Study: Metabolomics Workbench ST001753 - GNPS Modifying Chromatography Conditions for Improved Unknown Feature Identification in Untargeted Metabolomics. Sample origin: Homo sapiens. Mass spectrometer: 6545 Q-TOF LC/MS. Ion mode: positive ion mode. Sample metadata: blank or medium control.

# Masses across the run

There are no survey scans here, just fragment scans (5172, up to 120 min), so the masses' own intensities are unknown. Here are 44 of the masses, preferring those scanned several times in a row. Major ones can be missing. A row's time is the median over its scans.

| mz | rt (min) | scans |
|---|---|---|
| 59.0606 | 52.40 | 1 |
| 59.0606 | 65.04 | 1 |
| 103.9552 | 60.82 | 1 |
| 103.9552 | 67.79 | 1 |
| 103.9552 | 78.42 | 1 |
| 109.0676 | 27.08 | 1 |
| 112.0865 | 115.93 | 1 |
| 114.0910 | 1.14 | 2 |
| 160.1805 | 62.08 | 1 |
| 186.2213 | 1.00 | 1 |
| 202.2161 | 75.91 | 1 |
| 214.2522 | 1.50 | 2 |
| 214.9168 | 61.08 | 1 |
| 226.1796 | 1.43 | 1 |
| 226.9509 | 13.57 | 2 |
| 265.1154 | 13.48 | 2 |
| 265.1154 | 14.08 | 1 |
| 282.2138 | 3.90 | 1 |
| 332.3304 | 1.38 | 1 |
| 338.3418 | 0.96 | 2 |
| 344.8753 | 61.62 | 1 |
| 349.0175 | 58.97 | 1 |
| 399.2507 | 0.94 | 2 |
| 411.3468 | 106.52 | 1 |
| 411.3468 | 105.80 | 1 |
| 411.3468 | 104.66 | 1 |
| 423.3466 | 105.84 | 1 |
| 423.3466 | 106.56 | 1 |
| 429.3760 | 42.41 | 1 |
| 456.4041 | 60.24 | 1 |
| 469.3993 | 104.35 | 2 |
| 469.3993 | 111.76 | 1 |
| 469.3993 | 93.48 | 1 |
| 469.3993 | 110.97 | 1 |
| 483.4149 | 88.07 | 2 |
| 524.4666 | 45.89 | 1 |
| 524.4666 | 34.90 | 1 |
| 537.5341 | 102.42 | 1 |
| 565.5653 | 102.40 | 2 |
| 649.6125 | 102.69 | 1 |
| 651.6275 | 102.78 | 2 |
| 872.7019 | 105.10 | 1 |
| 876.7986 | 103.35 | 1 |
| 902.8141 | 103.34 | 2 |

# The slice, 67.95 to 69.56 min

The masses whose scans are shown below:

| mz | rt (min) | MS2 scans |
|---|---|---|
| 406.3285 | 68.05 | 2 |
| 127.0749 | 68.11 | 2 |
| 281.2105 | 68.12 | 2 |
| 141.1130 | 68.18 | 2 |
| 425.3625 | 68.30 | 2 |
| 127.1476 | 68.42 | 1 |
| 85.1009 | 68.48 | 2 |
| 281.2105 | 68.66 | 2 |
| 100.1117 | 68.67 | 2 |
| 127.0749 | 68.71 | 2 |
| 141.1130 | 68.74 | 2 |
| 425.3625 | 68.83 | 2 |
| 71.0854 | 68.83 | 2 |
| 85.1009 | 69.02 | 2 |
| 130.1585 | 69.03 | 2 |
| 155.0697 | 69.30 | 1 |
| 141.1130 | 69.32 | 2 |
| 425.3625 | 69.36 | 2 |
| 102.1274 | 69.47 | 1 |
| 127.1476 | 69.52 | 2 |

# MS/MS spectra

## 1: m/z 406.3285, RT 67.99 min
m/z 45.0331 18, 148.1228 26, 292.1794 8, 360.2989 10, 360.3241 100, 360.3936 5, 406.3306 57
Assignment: Tentative formulas, best first: C25H44NO3+, score 0.58. If right, neutral C25H43NO3, [M+H]+. If C25H44NO3+: assigned ions: 360.3241 C24H42NO+, 45.0331 C2H5O+. Neutral losses: CH2O2 to 360.3241.

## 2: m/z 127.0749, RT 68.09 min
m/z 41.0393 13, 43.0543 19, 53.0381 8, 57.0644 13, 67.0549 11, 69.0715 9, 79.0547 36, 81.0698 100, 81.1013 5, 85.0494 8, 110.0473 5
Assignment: Likely formula C7H10O2 ([M+H]+, ion C7H11O2+). (p = 0.89).
Peaks:
  m/z 81.0698 C6H9+ loss of CH2O2
  m/z 79.0547 C6H7+ loss of CH4O2
  m/z 67.0549 C5H7+ loss of C2H4O2
  m/z 53.0381 C4H5+ loss of C3H6O2
  m/z 43.0543 C3H7+ loss of C4H4O2
  m/z 41.0393 C3H5+ loss of C4H6O2

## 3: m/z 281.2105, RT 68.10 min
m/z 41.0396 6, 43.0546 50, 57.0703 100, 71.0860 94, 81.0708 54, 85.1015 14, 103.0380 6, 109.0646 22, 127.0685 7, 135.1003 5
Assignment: Ion formula C17H29O3+; adduct and structure open. (p = 0.99).
Peaks:
  m/z 109.0646 C7H9O+
  m/z 103.0380 C4H7O3+
  m/z 85.1015 C6H13+
  m/z 81.0708 C6H9+
  m/z 71.0860 C5H11+
  m/z 57.0703 C4H9+
  m/z 43.0546 C3H7+
  m/z 41.0396 C3H5+

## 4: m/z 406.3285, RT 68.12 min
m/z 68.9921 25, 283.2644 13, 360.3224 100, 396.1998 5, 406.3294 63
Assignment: Tentative formulas, best first: C20H44N3O5+, score 0.11. Neutral losses: CH2O2 to 360.3224.

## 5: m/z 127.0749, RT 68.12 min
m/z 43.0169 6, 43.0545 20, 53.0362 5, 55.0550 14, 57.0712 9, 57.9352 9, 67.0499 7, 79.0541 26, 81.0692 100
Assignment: Likely formula C7H10O2 ([M+H]+, ion C7H11O2+). (p = 0.91).
Peaks:
  m/z 81.0692 C6H9+ loss of CH2O2
  m/z 79.0541 C6H7+ loss of CH4O2
  m/z 55.0550 C4H7+ loss of C3H4O2
  m/z 43.0545 C3H7+ loss of C4H4O2
  m/z 43.0169 C2H3O+ loss of C5H8O

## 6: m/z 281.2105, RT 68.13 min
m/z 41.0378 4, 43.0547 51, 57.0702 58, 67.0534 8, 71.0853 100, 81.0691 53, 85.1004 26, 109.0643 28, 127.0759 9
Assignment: Ion formula C17H29O3+; adduct and structure open. (p = 0.99).
Peaks:
  m/z 127.0759 C7H11O2+
  m/z 109.0643 C7H9O+
  m/z 85.1004 C6H13+
  m/z 81.0691 C6H9+
  m/z 71.0853 C5H11+
  m/z 67.0534 C5H7+
  m/z 57.0702 C4H9+
  m/z 43.0547 C3H7+
  m/z 41.0378 C3H5+

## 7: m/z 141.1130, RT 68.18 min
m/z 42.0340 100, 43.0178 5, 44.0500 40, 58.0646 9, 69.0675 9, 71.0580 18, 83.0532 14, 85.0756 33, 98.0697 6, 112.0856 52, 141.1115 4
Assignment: Best ion formula, uncertain: C6H13N4+. Another ion of the same compound would help confirm this. (p = 0.84).
Peaks:
  m/z 85.0756 C4H9N2+ loss of C2H4N2
  m/z 58.0646 C3H8N+ loss of C3H5N3
  m/z 44.0500 C2H6N+ loss of C4H7N3
  m/z 42.0340 C2H4N+ loss of C4H9N3

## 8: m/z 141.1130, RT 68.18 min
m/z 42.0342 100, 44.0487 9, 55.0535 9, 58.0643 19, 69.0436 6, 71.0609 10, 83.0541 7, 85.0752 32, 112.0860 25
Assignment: Neutral formula C6H12N4 ([M+H]+); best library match Methenamine, SMILES N12CN3CN(C1)CN(C3)C2. Belongs to Triazinanes.
Peaks:
  m/z 112.0860 C5H10N3+ loss of CH3N
  m/z 85.0752 C4H9N2+ loss of C2H4N2
  m/z 71.0609 C3H7N2+ loss of C3H6N2
  m/z 69.0436 C3H5N2+ loss of C3H8N2
  m/z 58.0643 C3H8N+ loss of C3H5N3
  m/z 44.0487 C2H6N+ loss of C4H7N3
  m/z 42.0342 C2H4N+ loss of C4H9N3

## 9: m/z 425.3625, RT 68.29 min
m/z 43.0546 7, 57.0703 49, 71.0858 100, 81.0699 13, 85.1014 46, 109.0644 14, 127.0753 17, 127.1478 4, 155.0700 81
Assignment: Neutral formula C26H48O4 ([M+H]+); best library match DINCH, SMILES C(CCCCCC(C)C)OC(=O)C1CCCCC1C(=O)OCCCCCCC(C)C.
Peaks:
  m/z 155.0700 C8H11O3+
  m/z 127.1478 C9H19+
  m/z 127.0753 C7H11O2+
  m/z 109.0644 C7H9O+
  m/z 85.1014 C6H13+
  m/z 81.0699 C6H9+
  m/z 71.0858 C5H11+
  m/z 57.0703 C4H9+

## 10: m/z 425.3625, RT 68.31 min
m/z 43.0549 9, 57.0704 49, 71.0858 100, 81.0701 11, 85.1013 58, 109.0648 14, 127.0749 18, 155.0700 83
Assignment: [M+H]+, C26H48O4, CC(C)CCCCCCOC(=O)C1CCCCC1C(=O)OCCCCCCC(C)C, DINCH [level 2].
Peaks:
  m/z 155.0700 C8H11O3+
  m/z 127.0749 C7H11O2+
  m/z 109.0648 C7H9O+
  m/z 85.1013 C6H13+
  m/z 81.0701 C6H9+
  m/z 71.0858 C5H11+
  m/z 57.0704 C4H9+

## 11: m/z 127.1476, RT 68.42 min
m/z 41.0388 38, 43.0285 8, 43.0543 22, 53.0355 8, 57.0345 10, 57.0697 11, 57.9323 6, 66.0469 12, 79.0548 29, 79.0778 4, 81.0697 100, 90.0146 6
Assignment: Ion formula C9H19+; adduct and structure open. Some main peaks are unassigned, so the spectrum may be mixed.

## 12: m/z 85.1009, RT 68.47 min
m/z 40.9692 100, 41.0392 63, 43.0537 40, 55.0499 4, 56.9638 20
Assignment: Ion formula C6H13+; adduct and structure open. Some main peaks are unassigned, so the spectrum may be mixed.

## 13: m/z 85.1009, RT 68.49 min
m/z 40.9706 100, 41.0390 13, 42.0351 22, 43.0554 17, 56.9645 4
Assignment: Ion formula C6H13+; adduct and structure open. Some main peaks are unassigned, so the spectrum may be mixed.

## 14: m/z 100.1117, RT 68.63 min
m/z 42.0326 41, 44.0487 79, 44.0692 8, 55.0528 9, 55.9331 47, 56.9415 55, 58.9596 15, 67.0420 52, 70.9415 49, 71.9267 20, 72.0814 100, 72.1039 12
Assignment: Likely formula C6H13N ([M+H]+, ion C6H14N+). Some main peaks are unassigned, so the spectrum may be mixed.

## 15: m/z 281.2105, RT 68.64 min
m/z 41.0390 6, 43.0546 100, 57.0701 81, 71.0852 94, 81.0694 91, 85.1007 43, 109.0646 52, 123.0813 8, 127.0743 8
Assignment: Ion formula C17H29O3+; adduct and structure open. (p = 0.99).
Peaks:
  m/z 123.0813 C8H11O+
  m/z 109.0646 C7H9O+
  m/z 85.1007 C6H13+
  m/z 81.0694 C6H9+
  m/z 71.0852 C5H11+
  m/z 57.0701 C4H9+
  m/z 43.0546 C3H7+
  m/z 41.0390 C3H5+

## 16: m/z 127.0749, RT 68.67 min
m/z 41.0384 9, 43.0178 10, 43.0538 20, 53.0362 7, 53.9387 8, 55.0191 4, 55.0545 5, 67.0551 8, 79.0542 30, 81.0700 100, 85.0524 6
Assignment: Likely formula C7H10O2 ([M+H]+, ion C7H11O2+). (p = 0.90).
Peaks:
  m/z 81.0700 C6H9+ loss of CH2O2
  m/z 79.0542 C6H7+ loss of CH4O2
  m/z 67.0551 C5H7+ loss of C2H4O2
  m/z 55.0545 C4H7+ loss of C3H4O2
  m/z 43.0538 C3H7+ loss of C4H4O2
  m/z 43.0178 C2H3O+ loss of C5H8O
  m/z 41.0384 C3H5+ loss of C4H6O2

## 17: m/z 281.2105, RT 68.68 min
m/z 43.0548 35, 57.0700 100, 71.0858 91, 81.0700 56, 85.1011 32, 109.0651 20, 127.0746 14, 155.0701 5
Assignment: Ion formula C17H29O3+; adduct and structure open. (p = 0.99).
Peaks:
  m/z 155.0701 C8H11O3+
  m/z 127.0746 C7H11O2+
  m/z 109.0651 C7H9O+
  m/z 85.1011 C6H13+
  m/z 81.0700 C6H9+
  m/z 71.0858 C5H11+
  m/z 57.0700 C4H9+
  m/z 43.0548 C3H7+

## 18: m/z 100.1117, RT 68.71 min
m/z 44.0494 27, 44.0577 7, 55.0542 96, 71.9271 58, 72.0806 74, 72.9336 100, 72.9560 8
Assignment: Likely formula C6H13N ([M+H]+, ion C6H14N+). (p = 0.94).
Peaks:
  m/z 72.0806 C4H10N+ loss of C2H4
  m/z 55.0542 C4H7+ loss of C2H7N
  m/z 44.0494 C2H6N+ loss of C4H8
Ranked candidates for C6H13N [M+H]+:
  CC1CCCCN1: 23%
  4-Methylpiperidine, CC1CCNCC1: 6%
  Hexamethyleneimine, C1CCCNCC1: 5%
  Cyclohexylamine, NC1CCCCC1: 5%
  other: 61%

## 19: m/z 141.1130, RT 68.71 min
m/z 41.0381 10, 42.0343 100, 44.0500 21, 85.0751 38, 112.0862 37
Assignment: C6H12N4, seen as [M+H]+. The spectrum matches Methenamine, C1N2CN3CN1CN(C2)C3 (MSI level 2).
Peaks:
  m/z 112.0862 C5H10N3+ loss of CH3N
  m/z 85.0751 C4H9N2+ loss of C2H4N2
  m/z 44.0500 C2H6N+ loss of C4H7N3
  m/z 42.0343 C2H4N+ loss of C4H9N3

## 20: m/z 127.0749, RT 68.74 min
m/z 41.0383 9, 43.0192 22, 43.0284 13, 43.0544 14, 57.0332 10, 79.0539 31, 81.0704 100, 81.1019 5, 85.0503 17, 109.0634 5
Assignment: Likely formula C7H10O2 ([M+H]+, ion C7H11O2+). (p = 0.88).
Peaks:
  m/z 81.0704 C6H9+ loss of CH2O2
  m/z 79.0539 C6H7+ loss of CH4O2
  m/z 57.0332 C3H5O+ loss of C4H6O
  m/z 43.0544 C3H7+ loss of C4H4O2
  m/z 41.0383 C3H5+ loss of C4H6O2

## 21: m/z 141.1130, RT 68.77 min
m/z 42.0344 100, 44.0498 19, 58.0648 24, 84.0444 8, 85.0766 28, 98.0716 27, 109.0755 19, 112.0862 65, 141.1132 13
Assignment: Neutral formula C6H12N4 ([M+H]+); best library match Methenamine, SMILES C1N2CN3CN1CN(C2)C3.
Peaks:
  m/z 141.1132 C6H13N4+ precursor
  m/z 112.0862 C5H10N3+ loss of CH3N
  m/z 98.0716 C4H8N3+ loss of C2H5N
  m/z 85.0766 C4H9N2+ loss of C2H4N2
  m/z 58.0648 C3H8N+ loss of C3H5N3
  m/z 44.0498 C2H6N+ loss of C4H7N3
  m/z 42.0344 C2H4N+ loss of C4H9N3

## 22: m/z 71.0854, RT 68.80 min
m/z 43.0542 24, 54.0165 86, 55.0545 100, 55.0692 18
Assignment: Ion formula C5H11+; adduct and structure open. (p = 1.00).
Peaks:
  m/z 55.0545 C4H7+ loss of CH4
  m/z 43.0542 C3H7+ loss of C2H4

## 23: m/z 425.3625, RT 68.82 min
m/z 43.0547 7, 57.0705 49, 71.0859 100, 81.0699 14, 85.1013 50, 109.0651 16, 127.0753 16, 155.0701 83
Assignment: DINCH, C26H48O4, [M+H]+, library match (level 2). SMILES CC(C)CCCCCCOC(=O)C1CCCCC1C(=O)OCCCCCCC(C)C.
Peaks:
  m/z 155.0701 C8H11O3+
  m/z 127.0753 C7H11O2+
  m/z 109.0651 C7H9O+
  m/z 85.1013 C6H13+
  m/z 81.0699 C6H9+
  m/z 71.0859 C5H11+
  m/z 57.0705 C4H9+

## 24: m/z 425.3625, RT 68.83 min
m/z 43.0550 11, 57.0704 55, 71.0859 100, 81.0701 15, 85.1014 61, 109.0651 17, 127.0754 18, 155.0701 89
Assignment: C26H48O4, seen as [M+H]+. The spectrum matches DINCH, CC(C)CCCCCCOC(=O)C1CCCCC1C(=O)OCCCCCCC(C)C (MSI level 2).
Peaks:
  m/z 155.0701 C8H11O3+
  m/z 127.0754 C7H11O2+
  m/z 109.0651 C7H9O+
  m/z 85.1014 C6H13+
  m/z 81.0701 C6H9+
  m/z 71.0859 C5H11+
  m/z 57.0704 C4H9+

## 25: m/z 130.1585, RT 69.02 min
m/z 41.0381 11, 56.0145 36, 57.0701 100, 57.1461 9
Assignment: Ion formula C8H20N+; adduct and structure open. (p = 1.00).
Peaks:
  m/z 57.0701 C4H9+ loss of C4H11N
  m/z 41.0381 C3H5+

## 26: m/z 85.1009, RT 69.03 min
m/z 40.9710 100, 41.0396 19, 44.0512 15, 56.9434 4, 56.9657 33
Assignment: Ion formula C6H13+; adduct and structure open. Some main peaks are unassigned, so the spectrum may be mixed.

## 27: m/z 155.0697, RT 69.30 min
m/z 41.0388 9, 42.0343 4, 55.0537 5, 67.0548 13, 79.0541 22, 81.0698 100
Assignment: Ion formula C8H11O3+; adduct and structure open. (p = 1.00).
Peaks:
  m/z 81.0698 C6H9+ loss of C2H2O3
  m/z 79.0541 C6H7+ loss of C2H4O3
  m/z 67.0548 C5H7+ loss of C3H4O3
  m/z 55.0537 C4H7+
  m/z 41.0388 C3H5+

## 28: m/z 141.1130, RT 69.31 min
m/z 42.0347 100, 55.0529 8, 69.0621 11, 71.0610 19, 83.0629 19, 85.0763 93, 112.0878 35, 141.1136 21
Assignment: C6H12N4, [M+H]+: Methenamine or an isomer (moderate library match). C1N2CN3CN1CN(C2)C3. Class: Organoheterocyclic compounds / Triazinanes.
Peaks:
  m/z 141.1136 C6H13N4+ precursor
  m/z 112.0878 C5H10N3+ loss of CH3N
  m/z 85.0763 C4H9N2+ loss of C2H4N2
  m/z 71.0610 C3H7N2+ loss of C3H6N2
  m/z 42.0347 C2H4N+ loss of C4H9N3

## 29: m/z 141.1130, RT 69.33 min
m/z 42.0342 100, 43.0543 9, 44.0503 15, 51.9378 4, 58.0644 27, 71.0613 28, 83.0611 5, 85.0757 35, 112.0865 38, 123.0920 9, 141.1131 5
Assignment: [M+H]+ of Methenamine (C6H12N4); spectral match. C1N2CN3CN(C2)CN1C3. Belongs to Organoheterocyclic compounds > Triazinanes.
Peaks:
  m/z 141.1131 C6H13N4+ precursor
  m/z 112.0865 C5H10N3+ loss of CH3N
  m/z 85.0757 C4H9N2+ loss of C2H4N2
  m/z 83.0611 C4H7N2+ loss of C2H6N2
  m/z 71.0613 C3H7N2+ loss of C3H6N2
  m/z 58.0644 C3H8N+ loss of C3H5N3
  m/z 44.0503 C2H6N+ loss of C4H7N3
  m/z 42.0342 C2H4N+ loss of C4H9N3

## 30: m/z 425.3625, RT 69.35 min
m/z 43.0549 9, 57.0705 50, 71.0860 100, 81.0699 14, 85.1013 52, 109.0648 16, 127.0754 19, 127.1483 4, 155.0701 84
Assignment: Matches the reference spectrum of DINCH. Formula C26H48O4, ion [M+H]+, structure CC(C)CCCCCCOC(=O)C1CCCCC1C(=O)OCCCCCCC(C)C.
Peaks:
  m/z 155.0701 C8H11O3+
  m/z 127.1483 C9H19+
  m/z 127.0754 C7H11O2+
  m/z 109.0648 C7H9O+
  m/z 85.1013 C6H13+
  m/z 81.0699 C6H9+
  m/z 71.0860 C5H11+
  m/z 57.0705 C4H9+

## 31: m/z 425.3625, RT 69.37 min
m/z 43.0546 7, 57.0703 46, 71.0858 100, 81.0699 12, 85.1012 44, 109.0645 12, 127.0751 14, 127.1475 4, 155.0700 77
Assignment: DINCH, C26H48O4, [M+H]+, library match (level 2). SMILES CC(C)CCCCCCOC(=O)C1CCCCC1C(=O)OCCCCCCC(C)C.
Peaks:
  m/z 155.0700 C8H11O3+
  m/z 127.1475 C9H19+
  m/z 127.0751 C7H11O2+
  m/z 109.0645 C7H9O+
  m/z 85.1012 C6H13+
  m/z 81.0699 C6H9+
  m/z 71.0858 C5H11+
  m/z 57.0703 C4H9+

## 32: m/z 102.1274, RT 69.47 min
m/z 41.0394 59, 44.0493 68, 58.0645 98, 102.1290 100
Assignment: Likely formula C6H15N ([M+H]+, ion C6H16N+). (p = 0.96). Likely class: Organonitrogen compounds.
Peaks:
  m/z 102.1290 C6H16N+ precursor
  m/z 58.0645 C3H8N+ loss of C3H8
  m/z 44.0493 C2H6N+ loss of C4H10
  m/z 41.0394 C3H5+
Ranked candidates for C6H15N [M+H]+:
  hexylamine, CCCCCCN: 32%
  Triethylamine, CCN(CC)CC: 11%
  1,3-Dimethylbutylamine, CC(C)CC(C)N: 10%
  other: 47%

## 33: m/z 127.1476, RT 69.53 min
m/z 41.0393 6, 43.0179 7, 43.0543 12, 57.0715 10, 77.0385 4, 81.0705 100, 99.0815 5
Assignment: Best ion formula, uncertain: C9H19+. This spectrum alone may not be enough to confirm it. Some main peaks are unassigned, so the spectrum may be mixed.

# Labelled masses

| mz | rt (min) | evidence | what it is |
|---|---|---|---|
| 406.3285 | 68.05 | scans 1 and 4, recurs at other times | not assigned (perhaps background, or a peak's tail) |
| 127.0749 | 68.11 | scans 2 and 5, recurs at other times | probably C7H10O2 [M+H]+ (perhaps background, or a peak's tail) |
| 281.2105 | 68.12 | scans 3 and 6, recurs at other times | C17H29O3+ (perhaps background, or a peak's tail) |
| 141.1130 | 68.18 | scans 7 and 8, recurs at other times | putatively Methenamine, C6H12N4 [M+H]+, usually a lab contaminant (perhaps background, or a peak's tail) |
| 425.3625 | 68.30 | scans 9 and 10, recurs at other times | putatively DINCH, C26H48O4 [M+H]+, usually a lab contaminant (perhaps background, or a peak's tail) |
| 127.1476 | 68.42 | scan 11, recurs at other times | probably C9H19+ (the spectrum may be mixed) (perhaps background, or a peak's tail) |
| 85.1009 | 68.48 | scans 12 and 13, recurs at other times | probably C6H13+ (the spectrum may be mixed) (perhaps background, or a peak's tail) |
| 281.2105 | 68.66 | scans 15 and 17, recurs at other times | C17H29O3+ (perhaps background, or a peak's tail) |
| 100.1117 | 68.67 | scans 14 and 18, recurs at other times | probably C6H13N [M+H]+ (the spectrum may be mixed) (perhaps background, or a peak's tail) |
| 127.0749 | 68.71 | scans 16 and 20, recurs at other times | probably C7H10O2 [M+H]+ (perhaps background, or a peak's tail) |
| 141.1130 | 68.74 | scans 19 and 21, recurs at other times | putatively Methenamine, C6H12N4 [M+H]+, usually a lab contaminant (perhaps background, or a peak's tail) |
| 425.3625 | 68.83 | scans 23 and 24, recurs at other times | putatively DINCH, C26H48O4 [M+H]+, usually a lab contaminant (perhaps background, or a peak's tail) |
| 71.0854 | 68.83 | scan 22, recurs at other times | C5H11+ (perhaps background, or a peak's tail) |
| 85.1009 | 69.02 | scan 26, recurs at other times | probably C6H13+ (the spectrum may be mixed) (perhaps background, or a peak's tail) |
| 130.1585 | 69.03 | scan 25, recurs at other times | C8H20N+ (perhaps background, or a peak's tail) |
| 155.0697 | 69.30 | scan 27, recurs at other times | C8H11O3+ (perhaps background, or a peak's tail) |
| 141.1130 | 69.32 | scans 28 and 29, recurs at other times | putatively Methenamine, C6H12N4 [M+H]+, usually a lab contaminant (perhaps background, or a peak's tail) |
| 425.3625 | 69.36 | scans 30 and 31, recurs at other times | putatively DINCH, C26H48O4 [M+H]+, usually a lab contaminant (perhaps background, or a peak's tail) |
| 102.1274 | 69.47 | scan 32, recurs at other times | probably C6H15N [M+H]+ (perhaps background, or a peak's tail) |
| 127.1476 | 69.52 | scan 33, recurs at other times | tentatively C9H19+ (the spectrum may be mixed) (perhaps background, or a peak's tail) |